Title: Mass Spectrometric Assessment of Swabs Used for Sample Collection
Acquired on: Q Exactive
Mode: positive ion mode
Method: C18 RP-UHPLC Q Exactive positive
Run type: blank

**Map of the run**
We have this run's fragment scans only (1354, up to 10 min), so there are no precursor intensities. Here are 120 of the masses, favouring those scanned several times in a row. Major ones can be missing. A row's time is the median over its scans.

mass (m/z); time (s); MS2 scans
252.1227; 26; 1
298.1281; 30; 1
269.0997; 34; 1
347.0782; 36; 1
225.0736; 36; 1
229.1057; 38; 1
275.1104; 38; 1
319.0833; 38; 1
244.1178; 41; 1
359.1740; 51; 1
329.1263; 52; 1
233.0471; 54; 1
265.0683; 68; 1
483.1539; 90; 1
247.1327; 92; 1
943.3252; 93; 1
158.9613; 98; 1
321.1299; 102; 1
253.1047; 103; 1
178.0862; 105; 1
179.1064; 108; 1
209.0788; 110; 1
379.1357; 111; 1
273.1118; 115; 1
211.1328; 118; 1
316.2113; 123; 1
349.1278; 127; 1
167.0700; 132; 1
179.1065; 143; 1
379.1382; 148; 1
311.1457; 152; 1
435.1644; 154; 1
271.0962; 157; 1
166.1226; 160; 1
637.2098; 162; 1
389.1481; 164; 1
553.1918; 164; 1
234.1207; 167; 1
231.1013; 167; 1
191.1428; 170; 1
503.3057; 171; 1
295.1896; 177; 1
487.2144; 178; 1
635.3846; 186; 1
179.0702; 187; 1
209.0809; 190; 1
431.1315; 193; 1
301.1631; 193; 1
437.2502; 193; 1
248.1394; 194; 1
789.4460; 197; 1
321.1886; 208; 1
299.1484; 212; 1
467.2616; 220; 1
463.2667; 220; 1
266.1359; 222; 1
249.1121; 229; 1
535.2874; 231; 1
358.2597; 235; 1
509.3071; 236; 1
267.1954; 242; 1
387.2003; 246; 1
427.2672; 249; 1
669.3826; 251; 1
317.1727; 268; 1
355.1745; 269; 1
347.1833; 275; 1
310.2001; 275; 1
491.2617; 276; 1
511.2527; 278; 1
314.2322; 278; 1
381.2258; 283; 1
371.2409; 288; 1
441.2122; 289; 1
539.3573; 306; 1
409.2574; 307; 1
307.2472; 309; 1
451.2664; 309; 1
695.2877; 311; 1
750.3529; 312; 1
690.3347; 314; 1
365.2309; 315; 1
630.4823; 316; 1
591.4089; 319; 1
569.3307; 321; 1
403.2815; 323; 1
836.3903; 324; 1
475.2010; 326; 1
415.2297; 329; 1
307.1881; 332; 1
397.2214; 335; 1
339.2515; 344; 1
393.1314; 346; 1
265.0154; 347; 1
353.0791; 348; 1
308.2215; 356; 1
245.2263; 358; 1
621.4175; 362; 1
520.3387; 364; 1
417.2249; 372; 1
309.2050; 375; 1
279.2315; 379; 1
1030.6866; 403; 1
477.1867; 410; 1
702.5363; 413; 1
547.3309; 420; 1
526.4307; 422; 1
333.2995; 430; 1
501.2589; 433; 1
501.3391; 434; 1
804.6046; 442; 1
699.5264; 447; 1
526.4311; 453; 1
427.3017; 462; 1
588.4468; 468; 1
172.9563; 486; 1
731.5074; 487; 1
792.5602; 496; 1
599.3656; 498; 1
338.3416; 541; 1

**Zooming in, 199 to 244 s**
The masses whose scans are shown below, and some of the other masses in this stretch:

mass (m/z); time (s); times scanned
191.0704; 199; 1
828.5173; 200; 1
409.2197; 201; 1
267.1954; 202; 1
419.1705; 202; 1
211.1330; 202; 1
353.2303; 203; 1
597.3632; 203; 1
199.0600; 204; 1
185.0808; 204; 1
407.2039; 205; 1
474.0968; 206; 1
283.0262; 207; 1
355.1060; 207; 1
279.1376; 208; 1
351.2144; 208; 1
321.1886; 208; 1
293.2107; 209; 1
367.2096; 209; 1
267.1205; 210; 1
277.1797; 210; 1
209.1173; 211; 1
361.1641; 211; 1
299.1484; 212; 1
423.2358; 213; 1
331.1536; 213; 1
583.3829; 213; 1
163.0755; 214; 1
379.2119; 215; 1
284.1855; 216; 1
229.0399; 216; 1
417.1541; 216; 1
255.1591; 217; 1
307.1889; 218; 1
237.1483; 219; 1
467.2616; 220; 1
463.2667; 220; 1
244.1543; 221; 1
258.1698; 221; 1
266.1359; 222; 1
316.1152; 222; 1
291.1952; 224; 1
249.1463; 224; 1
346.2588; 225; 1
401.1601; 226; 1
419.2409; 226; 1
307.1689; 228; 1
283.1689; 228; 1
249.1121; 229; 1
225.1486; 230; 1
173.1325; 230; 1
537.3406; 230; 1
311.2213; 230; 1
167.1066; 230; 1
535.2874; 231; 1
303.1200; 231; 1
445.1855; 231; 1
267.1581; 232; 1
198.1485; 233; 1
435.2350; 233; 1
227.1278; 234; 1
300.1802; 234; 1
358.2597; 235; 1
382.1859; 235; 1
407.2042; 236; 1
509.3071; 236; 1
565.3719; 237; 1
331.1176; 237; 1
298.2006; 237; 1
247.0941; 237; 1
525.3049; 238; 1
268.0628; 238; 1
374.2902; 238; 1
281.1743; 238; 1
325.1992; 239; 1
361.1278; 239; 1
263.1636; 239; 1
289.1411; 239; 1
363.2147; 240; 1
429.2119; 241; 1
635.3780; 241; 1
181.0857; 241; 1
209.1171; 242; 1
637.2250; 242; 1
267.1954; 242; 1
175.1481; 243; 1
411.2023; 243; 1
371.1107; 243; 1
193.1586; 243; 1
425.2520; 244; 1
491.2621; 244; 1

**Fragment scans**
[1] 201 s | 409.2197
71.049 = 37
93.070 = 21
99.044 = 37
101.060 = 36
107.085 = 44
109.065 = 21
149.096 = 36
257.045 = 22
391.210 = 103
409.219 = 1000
Mass differences fit H2O to 391.210. By mass alone: 109.065 C7H9O+, 107.085 C8H11+, 101.060 C5H9O2+, 99.044 C5H7O2+, 93.070 C7H9+, 71.049 C4H7O+.

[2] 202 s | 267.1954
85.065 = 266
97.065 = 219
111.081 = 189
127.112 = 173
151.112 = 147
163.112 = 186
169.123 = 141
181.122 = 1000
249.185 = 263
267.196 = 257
Ion formula C16H27O3+; adduct and structure open.
Peaks:
- 85.065 C5H9O+
- 97.065 C6H9O+
- 111.081 C7H11O+
- 127.112 C8H15O+
- 151.112 C10H15O+
- 163.112 C11H15O+
- 169.123 C10H17O2+ loss of C6H10O
- 181.122 C11H17O2+ loss of C5H10O
- 249.185 C16H25O2+ loss of H2O
- 267.196 C16H27O3+ precursor

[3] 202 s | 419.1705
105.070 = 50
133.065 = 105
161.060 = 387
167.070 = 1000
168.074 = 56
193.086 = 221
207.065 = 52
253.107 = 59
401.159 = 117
Likely formula C22H26O8 ([M+H]+, ion C22H27O8+). Class: Furanoid lignans.
Chance of each structure for C22H26O8 [M+H]+:
- 11% 3,4-bis[(4-hydroxy-3,5-dimethoxyphenyl)methyl]oxolan-2-one, COc1cc(CC2COC(=O)C2Cc2cc(OC)c(O)c(OC)c2)cc(OC)c1O (in silico)
- 89% not listed
Peaks:
- 105.070 C8H9+
- 133.065 C9H9O+
- 161.060 C10H9O2+
- 167.070 C9H11O3+
- 193.086 C11H13O3+
- 207.065 C11H11O4+
- 253.107 C13H17O5+
- 401.159 C22H25O7+ loss of H2O

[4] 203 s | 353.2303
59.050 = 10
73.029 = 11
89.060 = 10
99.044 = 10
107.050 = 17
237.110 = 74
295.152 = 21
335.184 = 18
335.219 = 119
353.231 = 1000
Likely formula C18H34O5 ([M+Na]+, ion C18H34NaO5+).
Peaks:
- 59.050 C3H7O+
- 73.029 C3H5O2+
- 99.044 C5H7O2+
- 107.050 C7H7O+
- 237.110 C11H18NaO4+
- 295.152 C14H24NaO5+ loss of C4H10
- 335.219 C18H32NaO4+ loss of H2O
- 353.231 C18H34NaO5+ precursor

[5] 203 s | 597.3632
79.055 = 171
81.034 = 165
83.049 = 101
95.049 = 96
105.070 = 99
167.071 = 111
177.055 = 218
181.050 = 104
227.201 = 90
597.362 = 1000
Ion formula probably C32H53O10+.
Peaks:
- 79.055 C6H7+
- 81.034 C5H5O+
- 83.049 C5H7O+
- 95.049 C6H7O+
- 105.070 C8H9+
- 167.071 C9H11O3+
- 177.055 C10H9O3+
- 181.050 C9H9O4+
- 227.201 C14H27O2+
- 597.362 C32H53O10+ precursor

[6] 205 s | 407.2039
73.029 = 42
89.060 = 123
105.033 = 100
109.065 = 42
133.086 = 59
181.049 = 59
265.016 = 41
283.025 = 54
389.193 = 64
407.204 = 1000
Likely formula C20H32O7 ([M+Na]+, ion C20H32NaO7+).
Peaks:
- 73.029 C3H5O2+
- 89.060 C4H9O2+
- 105.033 C7H5O+
- 109.065 C7H9O+
- 133.086 C6H13O3+
- 181.049 C9H9O4+
- 389.193 C20H30NaO6+ loss of H2O
- 407.204 C20H32NaO7+ precursor

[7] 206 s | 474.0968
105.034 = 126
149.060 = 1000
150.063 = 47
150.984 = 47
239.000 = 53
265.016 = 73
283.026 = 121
Ranked ion formulas (unconfirmed): C21H20N3O8S+ 0.11.

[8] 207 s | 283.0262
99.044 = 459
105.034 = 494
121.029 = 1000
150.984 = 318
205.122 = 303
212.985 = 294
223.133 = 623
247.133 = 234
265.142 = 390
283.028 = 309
Mass differences fit C5H8O4 to 150.984. By mass alone: 99.044 C5H7O2+.

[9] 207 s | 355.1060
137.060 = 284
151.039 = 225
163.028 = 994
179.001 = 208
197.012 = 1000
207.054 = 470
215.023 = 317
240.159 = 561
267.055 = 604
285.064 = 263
Reads as metal adduct ion. This scan alone may not settle the call.

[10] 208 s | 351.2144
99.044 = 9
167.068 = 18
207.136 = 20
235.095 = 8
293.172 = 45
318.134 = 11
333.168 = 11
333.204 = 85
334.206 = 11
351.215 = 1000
Likely formula C18H32O5 ([M+Na]+, ion C18H32NaO5+). This scan alone may not settle the call.
Peaks:
- 99.044 C5H7O2+
- 167.068 C7H12NaO3+
- 207.136 C11H20NaO2+
- 235.095 C11H16NaO4+
- 293.172 C15H26NaO4+ loss of C3H6O
- 333.204 C18H30NaO4+ loss of H2O
- 351.215 C18H32NaO5+ precursor

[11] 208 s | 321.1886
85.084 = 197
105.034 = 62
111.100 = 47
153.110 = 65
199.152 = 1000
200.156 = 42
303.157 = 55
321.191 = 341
Ranked ion formulas (unconfirmed): C19H29O2S+ 0.17.

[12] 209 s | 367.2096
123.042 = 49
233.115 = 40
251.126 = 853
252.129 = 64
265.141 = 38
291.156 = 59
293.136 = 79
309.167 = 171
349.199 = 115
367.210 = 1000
Likely formula C18H32O6 ([M+Na]+, ion C18H32NaO6+).
Peaks:
- 123.042 C5H8NaO2+
- 233.115 C12H18NaO3+
- 251.126 C12H20NaO4+
- 265.141 C13H22NaO4+
- 291.156 C15H24NaO4+ loss of C3H8O2
- 293.136 C14H22NaO5+ loss of C4H10O
- 309.167 C15H26NaO5+ loss of C3H6O
- 349.199 C18H30NaO5+ loss of H2O
- 367.210 C18H32NaO6+ precursor

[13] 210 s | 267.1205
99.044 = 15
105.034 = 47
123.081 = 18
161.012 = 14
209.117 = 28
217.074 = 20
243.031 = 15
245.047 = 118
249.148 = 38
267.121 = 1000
Ion formula probably C12H20NaO5+. This ion alone may not settle the call.

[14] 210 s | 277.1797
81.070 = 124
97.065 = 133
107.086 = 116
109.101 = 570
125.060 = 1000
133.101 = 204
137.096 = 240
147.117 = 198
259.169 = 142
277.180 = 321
Ion formula C17H25O3+; adduct and structure open.
Peaks:
- 81.070 C6H9+
- 97.065 C6H9O+
- 107.086 C8H11+
- 109.101 C8H13+
- 125.060 C7H9O2+
- 133.101 C10H13+
- 137.096 C9H13O+
- 147.117 C11H15+
- 259.169 C17H23O2+ loss of H2O
- 277.180 C17H25O3+ precursor

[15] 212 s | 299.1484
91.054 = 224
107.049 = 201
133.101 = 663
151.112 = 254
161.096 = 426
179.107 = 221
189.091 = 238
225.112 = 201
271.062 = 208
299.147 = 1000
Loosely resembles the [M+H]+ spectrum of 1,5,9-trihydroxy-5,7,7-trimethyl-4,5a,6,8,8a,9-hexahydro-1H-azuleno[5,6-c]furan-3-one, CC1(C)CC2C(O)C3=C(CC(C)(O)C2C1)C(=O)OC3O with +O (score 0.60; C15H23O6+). Ranked ion formulas (unconfirmed): C15H23O6+ 0.76. If right, neutral C15H22O6, [M+H]+. Under C15H23O6+: fragments: 225.112 C12H17O4+, 189.091 C12H13O2+, 179.107 C11H15O2+, 161.096 C11H13O+, 151.112 C10H15O+, 133.101 C10H13+, 107.049 C7H7O+, 91.054 C7H7+.

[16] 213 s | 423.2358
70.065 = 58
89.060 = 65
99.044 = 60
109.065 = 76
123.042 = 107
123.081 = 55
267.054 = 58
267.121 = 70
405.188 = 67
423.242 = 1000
By mass alone: 123.081 C8H11O+, 109.065 C7H9O+, 99.044 C5H7O2+, 89.060 C4H9O2+, 70.065 C4H8N+.

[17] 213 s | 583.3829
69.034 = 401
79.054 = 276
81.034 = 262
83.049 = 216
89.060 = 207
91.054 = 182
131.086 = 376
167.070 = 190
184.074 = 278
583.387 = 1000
By mass alone: 131.086 C10H11+, 91.054 C7H7+, 89.060 C4H9O2+, 83.049 C5H7O+, 81.034 C5H5O+, 79.054 C6H7+, 69.034 C4H5O+.

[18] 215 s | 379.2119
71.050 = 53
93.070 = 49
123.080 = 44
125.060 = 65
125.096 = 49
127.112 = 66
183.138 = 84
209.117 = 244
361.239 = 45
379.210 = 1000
Precursor ion composition C21H31O6+; no structure assigned.
Peaks:
- 71.050 C4H7O+
- 93.070 C7H9+
- 123.080 C8H11O+
- 125.060 C7H9O2+
- 125.096 C8H13O+
- 127.112 C8H15O+
- 183.138 C11H19O2+
- 209.117 C12H17O3+
- 379.210 C21H31O6+ precursor

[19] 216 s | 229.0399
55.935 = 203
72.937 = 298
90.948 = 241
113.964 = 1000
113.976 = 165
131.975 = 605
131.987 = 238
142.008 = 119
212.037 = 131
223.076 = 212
Reads as inorganic or metal-containing ion.

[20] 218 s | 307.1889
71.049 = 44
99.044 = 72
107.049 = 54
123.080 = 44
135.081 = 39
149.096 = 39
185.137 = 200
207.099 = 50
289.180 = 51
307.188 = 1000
Mass differences fit H2O to 289.180. By mass alone: 149.096 C10H13O+, 135.081 C9H11O+, 123.080 C8H11O+, 107.049 C7H7O+, 99.044 C5H7O2+, 71.049 C4H7O+.

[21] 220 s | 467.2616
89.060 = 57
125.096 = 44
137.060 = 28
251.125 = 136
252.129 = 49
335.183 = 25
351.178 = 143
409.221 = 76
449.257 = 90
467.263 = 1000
By mass alone: 125.096 C8H13O+, 89.060 C4H9O2+.

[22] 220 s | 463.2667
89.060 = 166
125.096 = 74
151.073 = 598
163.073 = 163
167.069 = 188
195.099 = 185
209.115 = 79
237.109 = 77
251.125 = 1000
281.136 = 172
Ranked ion formulas (unconfirmed): C24H40NaO7+ 0.20. By mass alone: 125.096 C8H13O+, 89.060 C4H9O2+.

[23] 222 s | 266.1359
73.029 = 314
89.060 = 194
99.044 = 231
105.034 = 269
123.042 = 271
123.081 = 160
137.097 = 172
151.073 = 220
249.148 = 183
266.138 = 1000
Ion formula C12H21NNaO4+; adduct and structure open. This ion alone may not settle the call.
Peaks:
- 73.029 C3H5O2+
- 89.060 C4H9O2+
- 99.044 C5H7O2+
- 105.034 C7H5O+
- 123.042 C5H8NaO2+
- 123.081 C8H11O+
- 137.097 C9H13O+
- 151.073 C7H12NaO2+
- 266.138 C12H21NNaO4+ precursor

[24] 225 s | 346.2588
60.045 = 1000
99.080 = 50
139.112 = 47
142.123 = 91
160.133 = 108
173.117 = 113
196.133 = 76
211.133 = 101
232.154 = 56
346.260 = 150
C18H36NO5+ fits the precursor's mass; [M+H]+ of C18H35NO5. Structure not assigned.
Peaks:
- 60.045 C2H6NO+
- 99.080 C6H11O+
- 139.112 C9H15O+
- 142.123 C8H16NO+
- 160.133 C8H18NO2+
- 173.117 C9H17O3+
- 232.154 C11H22NO4+
- 346.260 C18H36NO5+ precursor

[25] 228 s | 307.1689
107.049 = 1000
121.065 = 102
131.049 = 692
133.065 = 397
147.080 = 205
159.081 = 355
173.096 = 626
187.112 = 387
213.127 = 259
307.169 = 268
Ion formula C21H23O2+; adduct and structure open.
Peaks:
- 107.049 C7H7O+
- 121.065 C8H9O+
- 131.049 C9H7O+
- 133.065 C9H9O+
- 147.080 C10H11O+
- 159.081 C11H11O+
- 173.096 C12H13O+
- 187.112 C13H15O+
- 213.127 C15H17O+ loss of C6H6O
- 307.169 C21H23O2+ precursor

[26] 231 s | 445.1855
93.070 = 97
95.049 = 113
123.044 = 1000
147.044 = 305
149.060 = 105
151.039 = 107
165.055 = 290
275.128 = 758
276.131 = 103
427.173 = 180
Ion formula probably C24H29O8+. This scan alone may not settle the call.
Peaks:
- 93.070 C7H9+
- 95.049 C6H7O+
- 123.044 C7H7O2+
- 147.044 C9H7O2+
- 149.060 C9H9O2+
- 151.039 C8H7O3+
- 165.055 C9H9O3+
- 275.128 C16H19O4+

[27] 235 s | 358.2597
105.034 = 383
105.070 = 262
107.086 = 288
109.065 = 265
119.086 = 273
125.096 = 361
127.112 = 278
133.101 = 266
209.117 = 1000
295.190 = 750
Ranked ion formulas (unconfirmed): C19H36NO5+ 0.29. By mass alone: 133.101 C10H13+, 127.112 C8H15O+, 125.096 C8H13O+, 119.086 C9H11+, 109.065 C7H9O+, 107.086 C8H11+, 105.070 C8H9+.

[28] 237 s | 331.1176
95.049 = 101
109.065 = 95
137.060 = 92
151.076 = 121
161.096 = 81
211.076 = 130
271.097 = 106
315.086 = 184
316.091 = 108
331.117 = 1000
Ion formula probably C18H19O6+.
Peaks:
- 95.049 C6H7O+
- 109.065 C7H9O+
- 137.060 C8H9O2+
- 151.076 C9H11O2+
- 161.096 C11H13O+
- 211.076 C14H11O2+
- 271.097 C16H15O4+ loss of C2H4O2
- 315.086 C17H15O6+ loss of CH4
- 331.117 C18H19O6+ precursor

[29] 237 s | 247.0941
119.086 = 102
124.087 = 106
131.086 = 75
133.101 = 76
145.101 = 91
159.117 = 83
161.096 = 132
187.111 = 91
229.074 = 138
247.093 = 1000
By mass alone: 145.101 C11H13+, 133.101 C10H13+, 131.086 C10H11+, 124.087 C6H10N3+, 119.086 C9H11+.

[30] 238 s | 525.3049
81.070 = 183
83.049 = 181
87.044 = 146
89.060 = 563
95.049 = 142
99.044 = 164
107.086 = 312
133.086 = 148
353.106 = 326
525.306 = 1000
Ion formula probably C28H45O9+.
Peaks:
- 81.070 C6H9+
- 83.049 C5H7O+
- 87.044 C4H7O2+
- 89.060 C4H9O2+
- 95.049 C6H7O+
- 99.044 C5H7O2+
- 107.086 C8H11+
- 133.086 C6H13O3+
- 525.306 C28H45O9+ precursor

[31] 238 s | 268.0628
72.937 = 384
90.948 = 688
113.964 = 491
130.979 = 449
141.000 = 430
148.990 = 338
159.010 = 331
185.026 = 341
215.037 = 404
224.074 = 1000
Probably not a sample metabolite as such: iron adduct ion, FeC11H18NO3+.

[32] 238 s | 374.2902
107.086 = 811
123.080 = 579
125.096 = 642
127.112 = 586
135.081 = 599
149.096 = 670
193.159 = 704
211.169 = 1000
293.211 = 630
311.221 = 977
Ion formula probably C20H40NO5+. This spectrum alone may not be enough to confirm it.
Peaks:
- 107.086 C8H11+
- 123.080 C8H11O+
- 125.096 C8H13O+
- 127.112 C8H15O+
- 135.081 C9H11O+
- 149.096 C10H13O+
- 193.159 C13H21O+
- 211.169 C13H23O2+
- 293.211 C18H29O3+
- 311.221 C18H31O4+

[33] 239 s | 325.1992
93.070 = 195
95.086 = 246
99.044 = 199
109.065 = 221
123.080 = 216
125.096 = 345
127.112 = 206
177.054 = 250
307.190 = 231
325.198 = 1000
Mass differences fit H2O to 307.190. By mass alone: 127.112 C8H15O+, 125.096 C8H13O+, 123.080 C8H11O+, 109.065 C7H9O+, 99.044 C5H7O2+, 95.086 C7H11+, 93.070 C7H9+.

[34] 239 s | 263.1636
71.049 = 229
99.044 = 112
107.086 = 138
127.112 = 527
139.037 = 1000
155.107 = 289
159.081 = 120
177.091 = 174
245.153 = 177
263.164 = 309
Ion formula C16H23O3+; adduct and structure open.
Peaks:
- 71.049 C4H7O+
- 99.044 C5H7O2+
- 107.086 C8H11+
- 127.112 C8H15O+
- 155.107 C9H15O2+
- 159.081 C11H11O+
- 177.091 C11H13O2+ loss of C5H10O
- 245.153 C16H21O2+ loss of H2O
- 263.164 C16H23O3+ precursor

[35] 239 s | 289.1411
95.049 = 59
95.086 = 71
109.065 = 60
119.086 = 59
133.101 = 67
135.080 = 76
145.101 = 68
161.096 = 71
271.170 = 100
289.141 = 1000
Likely formula C15H22O4 ([M+Na]+, ion C15H22NaO4+).
Peaks:
- 95.049 C6H7O+
- 95.086 C7H11+
- 109.065 C7H9O+
- 119.086 C9H11+
- 133.101 C10H13+
- 135.080 C9H11O+
- 145.101 C11H13+
- 161.096 C11H13O+
- 289.141 C15H22NaO4+ precursor

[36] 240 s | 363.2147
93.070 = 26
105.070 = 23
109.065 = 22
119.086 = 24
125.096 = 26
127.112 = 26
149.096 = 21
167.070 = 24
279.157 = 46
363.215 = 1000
Ion formula probably C21H31O5+.
Peaks:
- 93.070 C7H9+
- 105.070 C8H9+
- 109.065 C7H9O+
- 119.086 C9H11+
- 125.096 C8H13O+
- 127.112 C8H15O+
- 149.096 C10H13O+
- 167.070 C9H11O3+
- 363.215 C21H31O5+ precursor

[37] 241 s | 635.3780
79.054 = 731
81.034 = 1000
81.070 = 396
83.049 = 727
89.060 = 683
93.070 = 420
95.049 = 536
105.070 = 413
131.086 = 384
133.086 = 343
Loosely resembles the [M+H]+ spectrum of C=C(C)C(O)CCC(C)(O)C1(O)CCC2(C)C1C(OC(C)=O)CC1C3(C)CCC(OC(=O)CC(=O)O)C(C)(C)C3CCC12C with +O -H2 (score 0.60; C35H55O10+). Ranked ion formulas (unconfirmed): C35H55O10+ 0.75. Under C35H55O10+: fragments: 131.086 C10H11+, 105.070 C8H9+, 95.049 C6H7O+, 93.070 C7H9+, 83.049 C5H7O+, 81.070 C6H9+, 81.034 C5H5O+, 79.054 C6H7+.

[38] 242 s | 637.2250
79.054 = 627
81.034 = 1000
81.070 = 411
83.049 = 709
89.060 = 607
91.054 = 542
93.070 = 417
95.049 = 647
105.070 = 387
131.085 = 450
Ranked ion formulas (unconfirmed): C27H42O15P+ 0.46; C32H38NaO12+ 0.16; C34H37O12+ 0.10. By mass alone: 131.085 C10H11+, 105.070 C8H9+, 95.049 C6H7O+, 93.070 C7H9+, 91.054 C7H7+, 89.060 C4H9O2+, 83.049 C5H7O+, 81.070 C6H9+, 81.034 C5H5O+, 79.054 C6H7+.

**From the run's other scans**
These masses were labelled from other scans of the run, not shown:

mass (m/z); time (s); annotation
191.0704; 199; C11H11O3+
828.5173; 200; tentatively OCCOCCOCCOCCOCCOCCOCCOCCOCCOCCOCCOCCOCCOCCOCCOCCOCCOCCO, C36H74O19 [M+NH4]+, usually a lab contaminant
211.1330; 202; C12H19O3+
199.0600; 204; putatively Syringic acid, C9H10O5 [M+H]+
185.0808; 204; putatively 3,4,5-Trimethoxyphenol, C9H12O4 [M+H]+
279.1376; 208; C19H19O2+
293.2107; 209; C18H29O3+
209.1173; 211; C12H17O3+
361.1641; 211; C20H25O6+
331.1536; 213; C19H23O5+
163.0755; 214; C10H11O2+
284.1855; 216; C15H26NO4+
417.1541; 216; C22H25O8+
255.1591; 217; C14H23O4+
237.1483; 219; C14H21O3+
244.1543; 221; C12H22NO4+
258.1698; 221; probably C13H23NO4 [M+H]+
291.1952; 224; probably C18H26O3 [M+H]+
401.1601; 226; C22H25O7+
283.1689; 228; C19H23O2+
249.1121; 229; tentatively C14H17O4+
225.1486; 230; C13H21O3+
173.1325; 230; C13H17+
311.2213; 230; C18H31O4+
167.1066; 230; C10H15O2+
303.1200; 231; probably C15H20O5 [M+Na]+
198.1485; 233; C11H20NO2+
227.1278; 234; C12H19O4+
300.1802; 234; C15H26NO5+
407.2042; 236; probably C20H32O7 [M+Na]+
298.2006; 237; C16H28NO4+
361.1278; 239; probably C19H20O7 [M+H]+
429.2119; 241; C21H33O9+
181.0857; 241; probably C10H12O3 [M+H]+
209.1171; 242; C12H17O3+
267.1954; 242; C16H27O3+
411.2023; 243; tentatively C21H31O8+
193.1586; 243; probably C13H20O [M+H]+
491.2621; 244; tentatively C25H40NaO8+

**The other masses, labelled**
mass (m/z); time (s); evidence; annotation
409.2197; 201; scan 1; unknown
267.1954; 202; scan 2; C16H27O3+
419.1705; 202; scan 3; probably C22H26O8 [M+H]+
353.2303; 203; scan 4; probably C18H34O5 [M+Na]+
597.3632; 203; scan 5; tentatively C32H53O10+
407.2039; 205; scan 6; probably C20H32O7 [M+Na]+
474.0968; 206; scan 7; unknown
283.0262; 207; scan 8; unknown
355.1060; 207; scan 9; probably a metal adduct ion
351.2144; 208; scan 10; probably C18H32O5 [M+Na]+
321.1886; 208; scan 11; unknown
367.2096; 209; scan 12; probably C18H32O6 [M+Na]+
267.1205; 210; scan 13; tentatively C12H20NaO5+
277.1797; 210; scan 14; C17H25O3+
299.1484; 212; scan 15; unknown
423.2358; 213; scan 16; unknown
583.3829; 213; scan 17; unknown
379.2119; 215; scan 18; C21H31O6+
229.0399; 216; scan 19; probably an inorganic or metal-containing ion
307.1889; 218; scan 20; unknown
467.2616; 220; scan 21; unknown
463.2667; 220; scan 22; unknown
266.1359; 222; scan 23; probably C12H21NNaO4+
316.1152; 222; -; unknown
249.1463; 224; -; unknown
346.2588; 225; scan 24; probably C18H35NO5 [M+H]+
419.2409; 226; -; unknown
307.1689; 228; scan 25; C21H23O2+
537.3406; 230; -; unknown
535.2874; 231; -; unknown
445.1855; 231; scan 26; tentatively C24H29O8+
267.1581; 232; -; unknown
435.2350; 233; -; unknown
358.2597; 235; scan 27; unknown
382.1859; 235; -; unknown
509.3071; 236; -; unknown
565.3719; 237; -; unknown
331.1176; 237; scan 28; tentatively C18H19O6+
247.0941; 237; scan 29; unknown
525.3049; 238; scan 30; tentatively C28H45O9+
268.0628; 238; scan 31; probably an iron adduct ion
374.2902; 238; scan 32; tentatively C20H40NO5+
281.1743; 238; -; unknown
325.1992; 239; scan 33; unknown
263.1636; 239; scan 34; C16H23O3+
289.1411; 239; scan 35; probably C15H22O4 [M+Na]+
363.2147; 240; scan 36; tentatively C21H31O5+
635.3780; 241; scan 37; unknown
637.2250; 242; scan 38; unknown
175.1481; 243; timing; probably [M+H-H2O]+ of the molecule that gives 193.1586 (C13H20O)
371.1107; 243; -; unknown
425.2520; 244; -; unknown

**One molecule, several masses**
- At 243 s, 2 masses probably come from one molecule, C13H20O: 193.1586 [M+H]+ and 175.1481 [M+H-H2O]+.